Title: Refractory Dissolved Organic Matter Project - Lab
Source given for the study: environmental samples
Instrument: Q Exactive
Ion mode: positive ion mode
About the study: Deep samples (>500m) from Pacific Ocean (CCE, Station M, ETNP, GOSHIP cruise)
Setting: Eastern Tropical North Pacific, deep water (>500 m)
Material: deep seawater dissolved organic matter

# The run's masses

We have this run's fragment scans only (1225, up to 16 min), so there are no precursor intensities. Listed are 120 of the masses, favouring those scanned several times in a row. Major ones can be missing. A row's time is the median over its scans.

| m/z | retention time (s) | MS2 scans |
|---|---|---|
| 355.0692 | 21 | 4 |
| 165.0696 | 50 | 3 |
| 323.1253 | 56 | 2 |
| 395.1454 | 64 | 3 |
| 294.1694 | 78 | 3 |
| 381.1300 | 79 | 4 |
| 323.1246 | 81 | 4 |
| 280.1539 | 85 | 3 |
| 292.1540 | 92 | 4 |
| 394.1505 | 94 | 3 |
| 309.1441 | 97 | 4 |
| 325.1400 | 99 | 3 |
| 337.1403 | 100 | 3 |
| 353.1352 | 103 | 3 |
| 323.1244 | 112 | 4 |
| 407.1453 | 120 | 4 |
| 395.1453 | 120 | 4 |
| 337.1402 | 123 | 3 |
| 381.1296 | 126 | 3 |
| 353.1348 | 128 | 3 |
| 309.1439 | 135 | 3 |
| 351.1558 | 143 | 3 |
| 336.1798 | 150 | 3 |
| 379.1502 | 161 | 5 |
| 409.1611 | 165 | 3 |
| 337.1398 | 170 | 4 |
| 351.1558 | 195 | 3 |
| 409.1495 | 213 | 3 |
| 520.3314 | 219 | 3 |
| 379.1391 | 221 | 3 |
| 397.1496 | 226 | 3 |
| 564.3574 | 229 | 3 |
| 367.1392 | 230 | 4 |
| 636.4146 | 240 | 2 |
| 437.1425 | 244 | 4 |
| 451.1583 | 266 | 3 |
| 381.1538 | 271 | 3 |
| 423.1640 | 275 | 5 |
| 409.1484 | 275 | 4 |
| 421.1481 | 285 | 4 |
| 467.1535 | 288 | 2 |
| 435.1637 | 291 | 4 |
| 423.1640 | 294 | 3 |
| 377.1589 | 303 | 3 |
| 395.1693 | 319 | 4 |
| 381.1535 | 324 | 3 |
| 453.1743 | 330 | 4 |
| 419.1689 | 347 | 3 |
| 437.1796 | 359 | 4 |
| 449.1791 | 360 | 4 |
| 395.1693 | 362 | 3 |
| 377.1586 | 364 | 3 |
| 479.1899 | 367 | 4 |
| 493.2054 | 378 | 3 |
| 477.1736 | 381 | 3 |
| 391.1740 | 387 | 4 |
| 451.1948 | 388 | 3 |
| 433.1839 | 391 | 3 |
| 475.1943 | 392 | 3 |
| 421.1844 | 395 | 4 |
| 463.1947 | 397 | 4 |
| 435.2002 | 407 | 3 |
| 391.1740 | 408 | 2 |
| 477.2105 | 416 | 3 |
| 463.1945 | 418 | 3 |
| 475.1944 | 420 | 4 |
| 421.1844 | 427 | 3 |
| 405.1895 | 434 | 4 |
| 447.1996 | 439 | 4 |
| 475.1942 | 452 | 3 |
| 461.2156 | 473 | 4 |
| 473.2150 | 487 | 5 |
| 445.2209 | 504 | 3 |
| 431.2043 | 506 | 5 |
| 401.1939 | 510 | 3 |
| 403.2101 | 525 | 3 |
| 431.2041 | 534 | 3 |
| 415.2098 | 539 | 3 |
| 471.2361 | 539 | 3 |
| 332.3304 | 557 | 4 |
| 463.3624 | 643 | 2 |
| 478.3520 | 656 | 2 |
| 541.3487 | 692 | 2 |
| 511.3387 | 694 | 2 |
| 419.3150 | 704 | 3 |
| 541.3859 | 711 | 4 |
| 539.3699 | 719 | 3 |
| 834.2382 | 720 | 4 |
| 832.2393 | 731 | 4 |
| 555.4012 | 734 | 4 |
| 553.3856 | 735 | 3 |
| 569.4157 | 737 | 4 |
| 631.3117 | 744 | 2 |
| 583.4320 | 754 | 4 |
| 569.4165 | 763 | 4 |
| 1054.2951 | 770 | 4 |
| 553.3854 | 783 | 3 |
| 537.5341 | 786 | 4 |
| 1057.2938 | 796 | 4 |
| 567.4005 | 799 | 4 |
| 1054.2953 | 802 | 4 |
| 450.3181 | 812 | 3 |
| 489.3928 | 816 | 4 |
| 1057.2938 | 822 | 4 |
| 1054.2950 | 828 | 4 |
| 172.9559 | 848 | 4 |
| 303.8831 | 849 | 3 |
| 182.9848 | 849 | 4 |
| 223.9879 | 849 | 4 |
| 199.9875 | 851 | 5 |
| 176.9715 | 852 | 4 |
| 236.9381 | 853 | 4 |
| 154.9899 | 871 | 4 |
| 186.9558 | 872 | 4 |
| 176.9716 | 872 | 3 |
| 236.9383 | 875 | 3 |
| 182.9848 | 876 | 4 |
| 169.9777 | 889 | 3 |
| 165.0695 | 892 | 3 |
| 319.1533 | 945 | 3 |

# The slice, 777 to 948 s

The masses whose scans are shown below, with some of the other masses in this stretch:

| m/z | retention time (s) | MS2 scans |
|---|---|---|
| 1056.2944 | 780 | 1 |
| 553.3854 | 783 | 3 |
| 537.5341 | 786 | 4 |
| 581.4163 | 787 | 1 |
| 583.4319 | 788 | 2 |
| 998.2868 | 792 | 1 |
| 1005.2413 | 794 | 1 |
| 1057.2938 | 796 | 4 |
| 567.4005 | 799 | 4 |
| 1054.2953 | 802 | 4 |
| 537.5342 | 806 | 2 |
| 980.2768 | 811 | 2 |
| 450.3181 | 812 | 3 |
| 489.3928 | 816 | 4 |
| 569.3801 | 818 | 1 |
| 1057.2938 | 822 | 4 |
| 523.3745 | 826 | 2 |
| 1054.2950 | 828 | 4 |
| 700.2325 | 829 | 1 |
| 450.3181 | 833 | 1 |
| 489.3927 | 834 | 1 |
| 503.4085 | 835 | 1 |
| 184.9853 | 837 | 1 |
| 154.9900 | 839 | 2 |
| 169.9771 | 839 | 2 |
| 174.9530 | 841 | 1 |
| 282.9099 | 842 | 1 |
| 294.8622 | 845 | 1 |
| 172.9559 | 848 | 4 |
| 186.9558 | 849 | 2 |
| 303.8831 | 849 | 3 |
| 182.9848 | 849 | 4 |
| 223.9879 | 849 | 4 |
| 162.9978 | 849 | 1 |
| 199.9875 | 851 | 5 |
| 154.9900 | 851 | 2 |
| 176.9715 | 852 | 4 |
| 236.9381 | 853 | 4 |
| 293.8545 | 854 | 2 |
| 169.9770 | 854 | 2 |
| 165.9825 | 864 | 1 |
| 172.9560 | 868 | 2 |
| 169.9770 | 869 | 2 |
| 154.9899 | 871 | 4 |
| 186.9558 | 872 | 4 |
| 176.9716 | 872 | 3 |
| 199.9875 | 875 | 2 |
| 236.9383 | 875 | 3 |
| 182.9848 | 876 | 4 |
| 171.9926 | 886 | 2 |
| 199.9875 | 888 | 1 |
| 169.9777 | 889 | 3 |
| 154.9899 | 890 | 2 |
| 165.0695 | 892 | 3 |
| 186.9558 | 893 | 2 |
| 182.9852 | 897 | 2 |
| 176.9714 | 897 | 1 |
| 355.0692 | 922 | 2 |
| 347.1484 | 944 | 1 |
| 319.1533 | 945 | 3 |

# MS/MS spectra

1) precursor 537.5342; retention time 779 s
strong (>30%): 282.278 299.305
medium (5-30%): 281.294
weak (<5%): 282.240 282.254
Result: Likely N-[2-(hexadecanoylamino)ethyl]hexadecanamide, CCCCCCCCCCCCCCCC(=O)NCCNC(=O)CCCCCCCCCCCCCCC or a close isomer (C34H68N2O2, [M+H]+). (p = 0.73).
Annotated peaks:
281.294 C18H37N2+
282.278 C18H36NO+
299.305 C18H39N2O+

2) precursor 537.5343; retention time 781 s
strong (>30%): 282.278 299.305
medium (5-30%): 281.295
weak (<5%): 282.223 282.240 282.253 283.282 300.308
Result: Tentatively N-[2-(hexadecanoylamino)ethyl]hexadecanamide, CCCCCCCCCCCCCCCC(=O)NCCNC(=O)CCCCCCCCCCCCCCC or a related isomer (C34H68N2O2, [M+H]+). (p = 0.68). Class: Fatty Acyls.
Annotated peaks:
281.295 C18H37N2+
282.278 C18H36NO+
299.305 C18H39N2O+

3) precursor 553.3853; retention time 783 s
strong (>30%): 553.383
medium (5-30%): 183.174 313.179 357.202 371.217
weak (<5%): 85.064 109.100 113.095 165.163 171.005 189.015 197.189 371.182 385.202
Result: Tentative formulas, best first: C33H54NaO5+, score 0.10. By mass alone: 165.163 C12H21+, 109.100 C8H13+, 85.064 C5H9O+.

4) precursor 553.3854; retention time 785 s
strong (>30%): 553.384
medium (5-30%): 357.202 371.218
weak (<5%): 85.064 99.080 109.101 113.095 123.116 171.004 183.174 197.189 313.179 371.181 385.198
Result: Tentative formulas, best first: C33H54NaO5+, score 0.19. By mass alone: 123.116 C9H15+, 113.095 C7H13O+, 109.101 C8H13+, 99.080 C6H11O+, 85.064 C5H9O+.

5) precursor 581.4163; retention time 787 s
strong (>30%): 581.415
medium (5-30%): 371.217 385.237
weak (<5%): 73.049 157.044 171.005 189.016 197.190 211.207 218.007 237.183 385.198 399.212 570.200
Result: Tentative formulas, best first: C35H58NaO5+, score 0.12.

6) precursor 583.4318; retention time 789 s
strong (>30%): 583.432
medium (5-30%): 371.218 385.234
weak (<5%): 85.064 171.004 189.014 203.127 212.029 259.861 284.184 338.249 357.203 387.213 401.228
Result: C35H60NaO5+; most likely C35H60O5 as [M+Na]+. No structure assigned. (p = 0.84). Class: Benzene and substituted derivatives.
Annotated peaks:
85.064 C5H9O+
189.014 C8H6NaO4+
203.127 C10H19O4+
357.203 C20H30NaO4+
371.218 C21H32NaO4+
385.234 C22H34NaO4+ (C13H26O lost)
387.213 C21H32NaO5+ (C14H28 lost)
401.228 C22H34NaO5+ (C13H26 lost)
583.432 C35H60NaO5+ (precursor)

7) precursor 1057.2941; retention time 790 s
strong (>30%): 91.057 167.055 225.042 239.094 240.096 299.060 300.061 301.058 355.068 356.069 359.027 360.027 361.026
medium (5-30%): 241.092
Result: Likely siloxane background ion. (p = 0.95)

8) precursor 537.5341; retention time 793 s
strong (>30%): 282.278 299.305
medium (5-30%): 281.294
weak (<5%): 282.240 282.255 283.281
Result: Likely N-[2-(hexadecanoylamino)ethyl]hexadecanamide, CCCCCCCCCCCCCCCC(=O)NCCNC(=O)CCCCCCCCCCCCCCC or a close isomer (C34H68N2O2, [M+H]+). (p = 0.73).
Annotated peaks:
281.294 C18H37N2+
282.278 C18H36NO+
299.305 C18H39N2O+

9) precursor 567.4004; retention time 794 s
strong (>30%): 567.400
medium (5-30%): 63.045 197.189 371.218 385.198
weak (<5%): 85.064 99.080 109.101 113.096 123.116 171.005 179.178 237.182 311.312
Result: Best ion formula, uncertain: C34H56NaO5+. (p = 0.63).
Annotated peaks:
63.045 C2H7O2+
85.064 C5H9O+
99.080 C6H11O+
109.101 C8H13+
113.096 C7H13O+
123.116 C9H15+
179.178 C13H23+
197.189 C13H25O+
237.182 C13H26NaO2+
371.218 C21H32NaO4+ (C13H24O lost)
385.198 C21H30NaO5+ (C13H26 lost)
567.400 C34H56NaO5+ (precursor)

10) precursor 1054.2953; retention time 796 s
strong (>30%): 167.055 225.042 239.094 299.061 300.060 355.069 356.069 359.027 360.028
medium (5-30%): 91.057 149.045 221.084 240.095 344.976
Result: Likely siloxane background ion. (p = 0.95)

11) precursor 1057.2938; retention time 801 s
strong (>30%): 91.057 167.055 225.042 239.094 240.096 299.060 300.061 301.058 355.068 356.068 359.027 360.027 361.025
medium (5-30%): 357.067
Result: Likely siloxane background ion. (p = 0.95)

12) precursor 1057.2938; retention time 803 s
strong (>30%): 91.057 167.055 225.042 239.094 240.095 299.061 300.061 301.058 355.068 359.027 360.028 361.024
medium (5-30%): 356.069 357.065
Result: Likely siloxane background ion. (p = 0.95)

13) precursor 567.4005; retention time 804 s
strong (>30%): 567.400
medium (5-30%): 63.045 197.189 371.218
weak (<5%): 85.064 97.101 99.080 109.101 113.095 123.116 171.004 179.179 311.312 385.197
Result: Best ion formula, uncertain: C34H56NaO5+. (p = 0.63).
Annotated peaks:
63.045 C2H7O2+
85.064 C5H9O+
97.101 C7H13+
99.080 C6H11O+
109.101 C8H13+
113.095 C7H13O+
123.116 C9H15+
179.179 C13H23+
197.189 C13H25O+
371.218 C21H32NaO4+ (C13H24O lost)
385.197 C21H30NaO5+ (C13H26 lost)
567.400 C34H56NaO5+ (precursor)

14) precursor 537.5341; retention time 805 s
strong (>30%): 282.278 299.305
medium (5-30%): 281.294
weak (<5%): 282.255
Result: Likely N-[2-(hexadecanoylamino)ethyl]hexadecanamide, CCCCCCCCCCCCCCCC(=O)NCCNC(=O)CCCCCCCCCCCCCCC or a close isomer (C34H68N2O2, [M+H]+). (p = 0.73). Class: Fatty Acyls.
Annotated peaks:
281.294 C18H37N2+
282.278 C18H36NO+
299.305 C18H39N2O+

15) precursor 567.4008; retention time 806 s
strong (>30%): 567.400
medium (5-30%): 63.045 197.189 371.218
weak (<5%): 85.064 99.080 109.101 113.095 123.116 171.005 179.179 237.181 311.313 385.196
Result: Best ion formula, uncertain: C34H56NaO5+. (p = 0.63).
Annotated peaks:
63.045 C2H7O2+
85.064 C5H9O+
99.080 C6H11O+
109.101 C8H13+
113.095 C7H13O+
123.116 C9H15+
179.179 C13H23+
197.189 C13H25O+
237.181 C13H26NaO2+
371.218 C21H32NaO4+ (C13H24O lost)
385.196 C21H30NaO5+ (C13H26 lost)
567.400 C34H56NaO5+ (precursor)

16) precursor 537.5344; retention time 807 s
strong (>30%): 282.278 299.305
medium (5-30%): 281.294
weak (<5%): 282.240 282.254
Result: Likely N-[2-(hexadecanoylamino)ethyl]hexadecanamide, CCCCCCCCCCCCCCCC(=O)NCCNC(=O)CCCCCCCCCCCCCCC or a close isomer (C34H68N2O2, [M+H]+). (p = 0.73). Class: Fatty Acyls.
Annotated peaks:
281.294 C18H37N2+
282.278 C18H36NO+
299.305 C18H39N2O+

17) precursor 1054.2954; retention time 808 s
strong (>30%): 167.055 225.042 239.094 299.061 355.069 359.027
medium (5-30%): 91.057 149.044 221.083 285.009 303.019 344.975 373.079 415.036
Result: Likely siloxane background ion. (p = 0.95)

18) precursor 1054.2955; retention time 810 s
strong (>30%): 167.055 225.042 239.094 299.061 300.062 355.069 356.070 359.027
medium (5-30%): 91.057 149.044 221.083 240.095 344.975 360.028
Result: Likely siloxane background ion. (p = 0.95)

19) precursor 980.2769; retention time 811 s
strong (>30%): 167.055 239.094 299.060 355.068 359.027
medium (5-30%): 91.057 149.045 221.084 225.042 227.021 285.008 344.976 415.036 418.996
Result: Likely siloxane background ion. (p = 0.95)

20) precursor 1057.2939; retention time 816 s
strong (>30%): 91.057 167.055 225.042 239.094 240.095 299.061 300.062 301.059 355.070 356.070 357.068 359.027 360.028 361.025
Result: Likely siloxane background ion. (p = 0.95)

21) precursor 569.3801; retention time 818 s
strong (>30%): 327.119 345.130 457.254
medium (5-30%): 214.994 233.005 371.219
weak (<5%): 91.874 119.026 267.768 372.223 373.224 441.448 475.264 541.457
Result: Likely Tris(2-ethylhexyl)trimellitate, CCCCC(CC)COC(=O)c1ccc(C(=O)OCC(CC)CCCC)c(C(=O)OCC(CC)CCCC)c1 or a close isomer (C33H54O6, [M+Na]+). (p = 0.70). Class: Benzene and substituted derivatives.
Possible structures for C33H54O6 [M+Na]+ (probability):
Tris(2-ethylhexyl)trimellitate, CCCCC(CC)COC(=O)c1ccc(C(=O)OCC(CC)CCCC)c(C(=O)OCC(CC)CCCC)c1: 0.12
tris(2-ethylhexyl) benzene-1,2,3-tricarboxylate, CCCCC(CC)COC(=O)c1cccc(C(=O)OCC(CC)CCCC)c1C(=O)OCC(CC)CCCC: 0.10
tris(6-methylheptyl) benzene-1,2,3-tricarboxylate, CC(C)CCCCCOC(=O)c1cccc(C(=O)OCCCCCC(C)C)c1C(=O)OCCCCCC(C)C: 0.05
trioctyl benzene-1,2,4-tricarboxylate, CCCCCCCCOC(=O)c1ccc(C(=O)OCCCCCCCC)c(C(=O)OCCCCCCCC)c1: 0.04
something else: 0.69
Annotated peaks:
233.005 C9H6NaO6+
327.119 C17H20NaO5+
345.130 C17H22NaO6+
457.254 C25H38NaO6+ (C8H16 lost)

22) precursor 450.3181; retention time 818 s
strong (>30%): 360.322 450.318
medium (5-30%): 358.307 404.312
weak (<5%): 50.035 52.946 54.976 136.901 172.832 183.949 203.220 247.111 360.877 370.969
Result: Tentative formulas, best first: C24H45NNaO5+, score 0.11.

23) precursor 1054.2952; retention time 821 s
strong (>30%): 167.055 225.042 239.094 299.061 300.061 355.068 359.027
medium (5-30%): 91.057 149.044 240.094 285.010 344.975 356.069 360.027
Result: Likely siloxane background ion. (p = 0.95)

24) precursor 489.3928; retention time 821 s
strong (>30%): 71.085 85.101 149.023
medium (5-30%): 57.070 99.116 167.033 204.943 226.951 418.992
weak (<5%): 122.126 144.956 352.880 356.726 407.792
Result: Ion formula C31H53O4+; adduct and structure open. (p = 0.99). Class: Benzene and substituted derivatives.
Annotated peaks:
57.070 C4H9+
71.085 C5H11+
85.101 C6H13+
99.116 C7H15+
149.023 C8H5O3+
167.033 C8H7O4+

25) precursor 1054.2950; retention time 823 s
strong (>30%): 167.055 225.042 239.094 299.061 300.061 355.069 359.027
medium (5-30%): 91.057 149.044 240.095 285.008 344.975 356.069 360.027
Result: Likely siloxane background ion. (p = 0.95)

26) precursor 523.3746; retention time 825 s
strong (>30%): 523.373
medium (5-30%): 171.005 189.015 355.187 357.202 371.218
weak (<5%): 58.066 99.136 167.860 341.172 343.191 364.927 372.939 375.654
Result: C32H52NaO4+; most likely C32H52O4 as [M+Na]+. No structure assigned. (p = 0.92). Class: Benzene and substituted derivatives.
Annotated peaks:
189.015 C8H6NaO4+
355.187 C20H28NaO4+ (C12H24 lost)
357.202 C20H30NaO4+ (C12H22 lost)
371.218 C21H32NaO4+ (C11H20 lost)
523.373 C32H52NaO4+ (precursor)

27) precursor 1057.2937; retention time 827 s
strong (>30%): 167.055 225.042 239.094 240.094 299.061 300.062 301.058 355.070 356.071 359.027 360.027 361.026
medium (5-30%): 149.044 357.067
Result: Likely siloxane background ion. (p = 0.95)

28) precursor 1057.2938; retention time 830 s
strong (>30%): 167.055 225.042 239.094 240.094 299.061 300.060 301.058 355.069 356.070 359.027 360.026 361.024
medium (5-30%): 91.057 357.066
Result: Likely siloxane background ion. (p = 0.95)

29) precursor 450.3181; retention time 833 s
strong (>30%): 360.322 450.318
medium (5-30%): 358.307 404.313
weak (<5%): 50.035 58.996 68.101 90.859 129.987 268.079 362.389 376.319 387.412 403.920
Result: Tentative formulas, best first: C24H45NNaO5+, score 0.12. Neutral losses: CH2O2 to 404.313.

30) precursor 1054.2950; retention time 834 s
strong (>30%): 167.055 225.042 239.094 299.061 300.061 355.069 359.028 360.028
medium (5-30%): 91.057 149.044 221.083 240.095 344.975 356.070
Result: Likely siloxane background ion. (p = 0.95)

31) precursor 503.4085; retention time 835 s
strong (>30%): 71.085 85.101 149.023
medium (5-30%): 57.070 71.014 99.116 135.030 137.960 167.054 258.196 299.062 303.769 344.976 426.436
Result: By mass alone: 135.030 C5H3N4O+, 99.116 C7H15+, 85.101 C6H13+, 71.085 C5H11+, 57.070 C4H9+.

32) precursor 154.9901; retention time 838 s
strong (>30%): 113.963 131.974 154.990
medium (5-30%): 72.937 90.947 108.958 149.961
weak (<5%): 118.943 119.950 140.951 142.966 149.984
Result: Likely inorganic or metal-containing ion. (p = 0.80)

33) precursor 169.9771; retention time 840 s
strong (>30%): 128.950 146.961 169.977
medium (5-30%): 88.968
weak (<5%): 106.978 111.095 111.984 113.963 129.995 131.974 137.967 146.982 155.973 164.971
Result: Likely inorganic or metal-containing ion. (p = 0.80)

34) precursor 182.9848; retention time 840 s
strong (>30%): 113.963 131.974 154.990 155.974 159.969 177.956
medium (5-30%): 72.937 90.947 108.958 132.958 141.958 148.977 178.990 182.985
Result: Likely inorganic or metal-containing ion. (p = 0.80)

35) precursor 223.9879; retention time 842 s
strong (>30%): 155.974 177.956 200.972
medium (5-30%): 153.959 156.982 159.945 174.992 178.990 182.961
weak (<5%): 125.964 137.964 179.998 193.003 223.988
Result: Likely inorganic or metal-containing ion. (p = 0.80)

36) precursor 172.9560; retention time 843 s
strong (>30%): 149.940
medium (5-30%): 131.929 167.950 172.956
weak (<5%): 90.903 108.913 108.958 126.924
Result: Likely inorganic or metal-containing ion. (p = 0.80)

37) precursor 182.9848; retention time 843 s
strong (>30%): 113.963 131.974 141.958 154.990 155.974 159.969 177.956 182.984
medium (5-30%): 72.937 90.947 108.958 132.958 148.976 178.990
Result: Likely inorganic or metal-containing ion. (p = 0.80)

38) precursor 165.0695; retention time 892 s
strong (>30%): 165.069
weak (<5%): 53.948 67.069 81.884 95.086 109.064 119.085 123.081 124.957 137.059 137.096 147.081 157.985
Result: Unassigned.

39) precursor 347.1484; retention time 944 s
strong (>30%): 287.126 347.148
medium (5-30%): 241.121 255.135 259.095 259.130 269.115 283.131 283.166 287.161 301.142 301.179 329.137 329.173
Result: C19H23O6+; most likely C19H22O6 as [M+H]+. No structure assigned. (p = 0.92).
Annotated peaks:
241.121 C16H17O2+ (C3H6O4 lost)
259.095 C15H15O4+ (C4H8O2 lost)
269.115 C17H17O3+ (C2H6O3 lost)
283.131 C18H19O3+ (CH2O2 + H2O lost)
287.126 C17H19O4+ (C2H4O2 lost)
301.142 C18H21O4+ (CH2O2 lost)
329.137 C19H21O5+ (H2O lost)
347.148 C19H23O6+ (precursor)

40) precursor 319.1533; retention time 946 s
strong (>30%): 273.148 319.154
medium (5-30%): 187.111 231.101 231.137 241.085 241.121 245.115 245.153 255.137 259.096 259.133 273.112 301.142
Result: Ion formula C18H23O5+; adduct and structure open. (p = 0.98).
Annotated peaks:
187.111 C13H15O+ (C5H8O4 lost)
231.101 C14H15O3+ (C4H8O2 lost)
231.137 C15H19O2+ (C3H4O3 lost)
241.085 C15H13O3+
241.121 C16H17O2+ (C2H6O3 lost)
245.115 C15H17O3+ (C3H6O2 lost)
245.153 C16H21O2+ (C2H2O3 lost)
255.137 C17H19O2+ (CH2O2 + H2O lost)
259.096 C15H15O4+ (C3H8O lost)
259.133 C16H19O3+ (C2H4O2 lost)
273.112 C16H17O4+ (C2H6O lost)
273.148 C17H21O3+ (CH2O2 lost)
301.142 C18H21O4+ (H2O lost)
319.154 C18H23O5+ (precursor)

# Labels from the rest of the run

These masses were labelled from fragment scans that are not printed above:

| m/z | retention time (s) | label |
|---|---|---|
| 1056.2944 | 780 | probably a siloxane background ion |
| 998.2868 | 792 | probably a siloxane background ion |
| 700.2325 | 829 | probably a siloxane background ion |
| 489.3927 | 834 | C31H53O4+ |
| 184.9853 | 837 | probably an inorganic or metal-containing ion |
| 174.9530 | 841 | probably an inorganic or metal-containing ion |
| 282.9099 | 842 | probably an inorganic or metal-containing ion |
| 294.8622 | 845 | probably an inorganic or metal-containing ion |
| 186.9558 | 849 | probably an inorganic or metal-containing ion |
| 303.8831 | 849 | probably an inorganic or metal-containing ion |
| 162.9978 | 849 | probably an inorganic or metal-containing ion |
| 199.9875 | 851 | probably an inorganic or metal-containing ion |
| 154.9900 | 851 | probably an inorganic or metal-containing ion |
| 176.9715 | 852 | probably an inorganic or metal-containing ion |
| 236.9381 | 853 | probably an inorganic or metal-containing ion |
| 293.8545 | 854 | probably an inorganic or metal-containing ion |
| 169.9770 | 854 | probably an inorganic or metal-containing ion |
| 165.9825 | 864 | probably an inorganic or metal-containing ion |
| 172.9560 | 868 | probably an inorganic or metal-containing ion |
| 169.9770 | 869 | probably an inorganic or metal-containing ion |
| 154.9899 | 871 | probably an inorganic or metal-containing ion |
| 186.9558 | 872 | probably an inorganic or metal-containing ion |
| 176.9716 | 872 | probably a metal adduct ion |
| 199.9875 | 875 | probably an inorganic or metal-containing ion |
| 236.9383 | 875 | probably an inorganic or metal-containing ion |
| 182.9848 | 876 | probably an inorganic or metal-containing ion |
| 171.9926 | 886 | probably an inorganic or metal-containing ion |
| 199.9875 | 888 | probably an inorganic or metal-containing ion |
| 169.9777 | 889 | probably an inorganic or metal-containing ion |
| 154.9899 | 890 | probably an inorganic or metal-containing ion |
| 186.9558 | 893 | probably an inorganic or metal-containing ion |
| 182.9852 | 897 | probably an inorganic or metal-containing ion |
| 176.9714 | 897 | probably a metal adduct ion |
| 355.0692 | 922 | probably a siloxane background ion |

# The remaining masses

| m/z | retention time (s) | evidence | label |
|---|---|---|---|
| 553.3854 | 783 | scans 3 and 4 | no label |
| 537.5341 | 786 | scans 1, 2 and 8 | likely N-[2-(hexadecanoylamino)ethyl]hexadecanamide or an isomer, C34H68N2O2 [M+H]+, usually a lab contaminant |
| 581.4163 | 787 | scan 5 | no label |
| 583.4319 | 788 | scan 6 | probably C35H60O5 [M+Na]+ |
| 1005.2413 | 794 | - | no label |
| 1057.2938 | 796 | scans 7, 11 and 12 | probably a siloxane background ion |
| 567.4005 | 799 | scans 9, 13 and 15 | tentatively C34H56NaO5+ |
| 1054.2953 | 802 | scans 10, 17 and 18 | probably a siloxane background ion |
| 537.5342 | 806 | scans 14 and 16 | likely N-[2-(hexadecanoylamino)ethyl]hexadecanamide or an isomer, C34H68N2O2 [M+H]+, usually a lab contaminant |
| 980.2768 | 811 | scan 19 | probably a siloxane background ion |
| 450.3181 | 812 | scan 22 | no label |
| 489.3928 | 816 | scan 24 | C31H53O4+ |
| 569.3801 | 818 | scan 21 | likely Tris(2-ethylhexyl)trimellitate or an isomer, C33H54O6 [M+Na]+, usually a lab contaminant |
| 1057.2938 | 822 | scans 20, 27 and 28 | probably a siloxane background ion |
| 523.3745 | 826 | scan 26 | probably C32H52O4 [M+Na]+ |
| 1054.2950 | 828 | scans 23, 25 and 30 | probably a siloxane background ion |
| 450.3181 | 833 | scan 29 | no label |
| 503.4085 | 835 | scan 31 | no label |
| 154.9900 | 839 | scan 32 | probably an inorganic or metal-containing ion |
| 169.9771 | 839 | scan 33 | probably an inorganic or metal-containing ion |
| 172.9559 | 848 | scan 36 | probably an inorganic or metal-containing ion |
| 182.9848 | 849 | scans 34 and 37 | probably an inorganic or metal-containing ion |
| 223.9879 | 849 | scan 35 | probably an inorganic or metal-containing ion |
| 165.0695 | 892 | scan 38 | no label |
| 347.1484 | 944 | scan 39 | probably C19H22O6 [M+H]+ |
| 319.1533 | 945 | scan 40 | C18H23O5+ |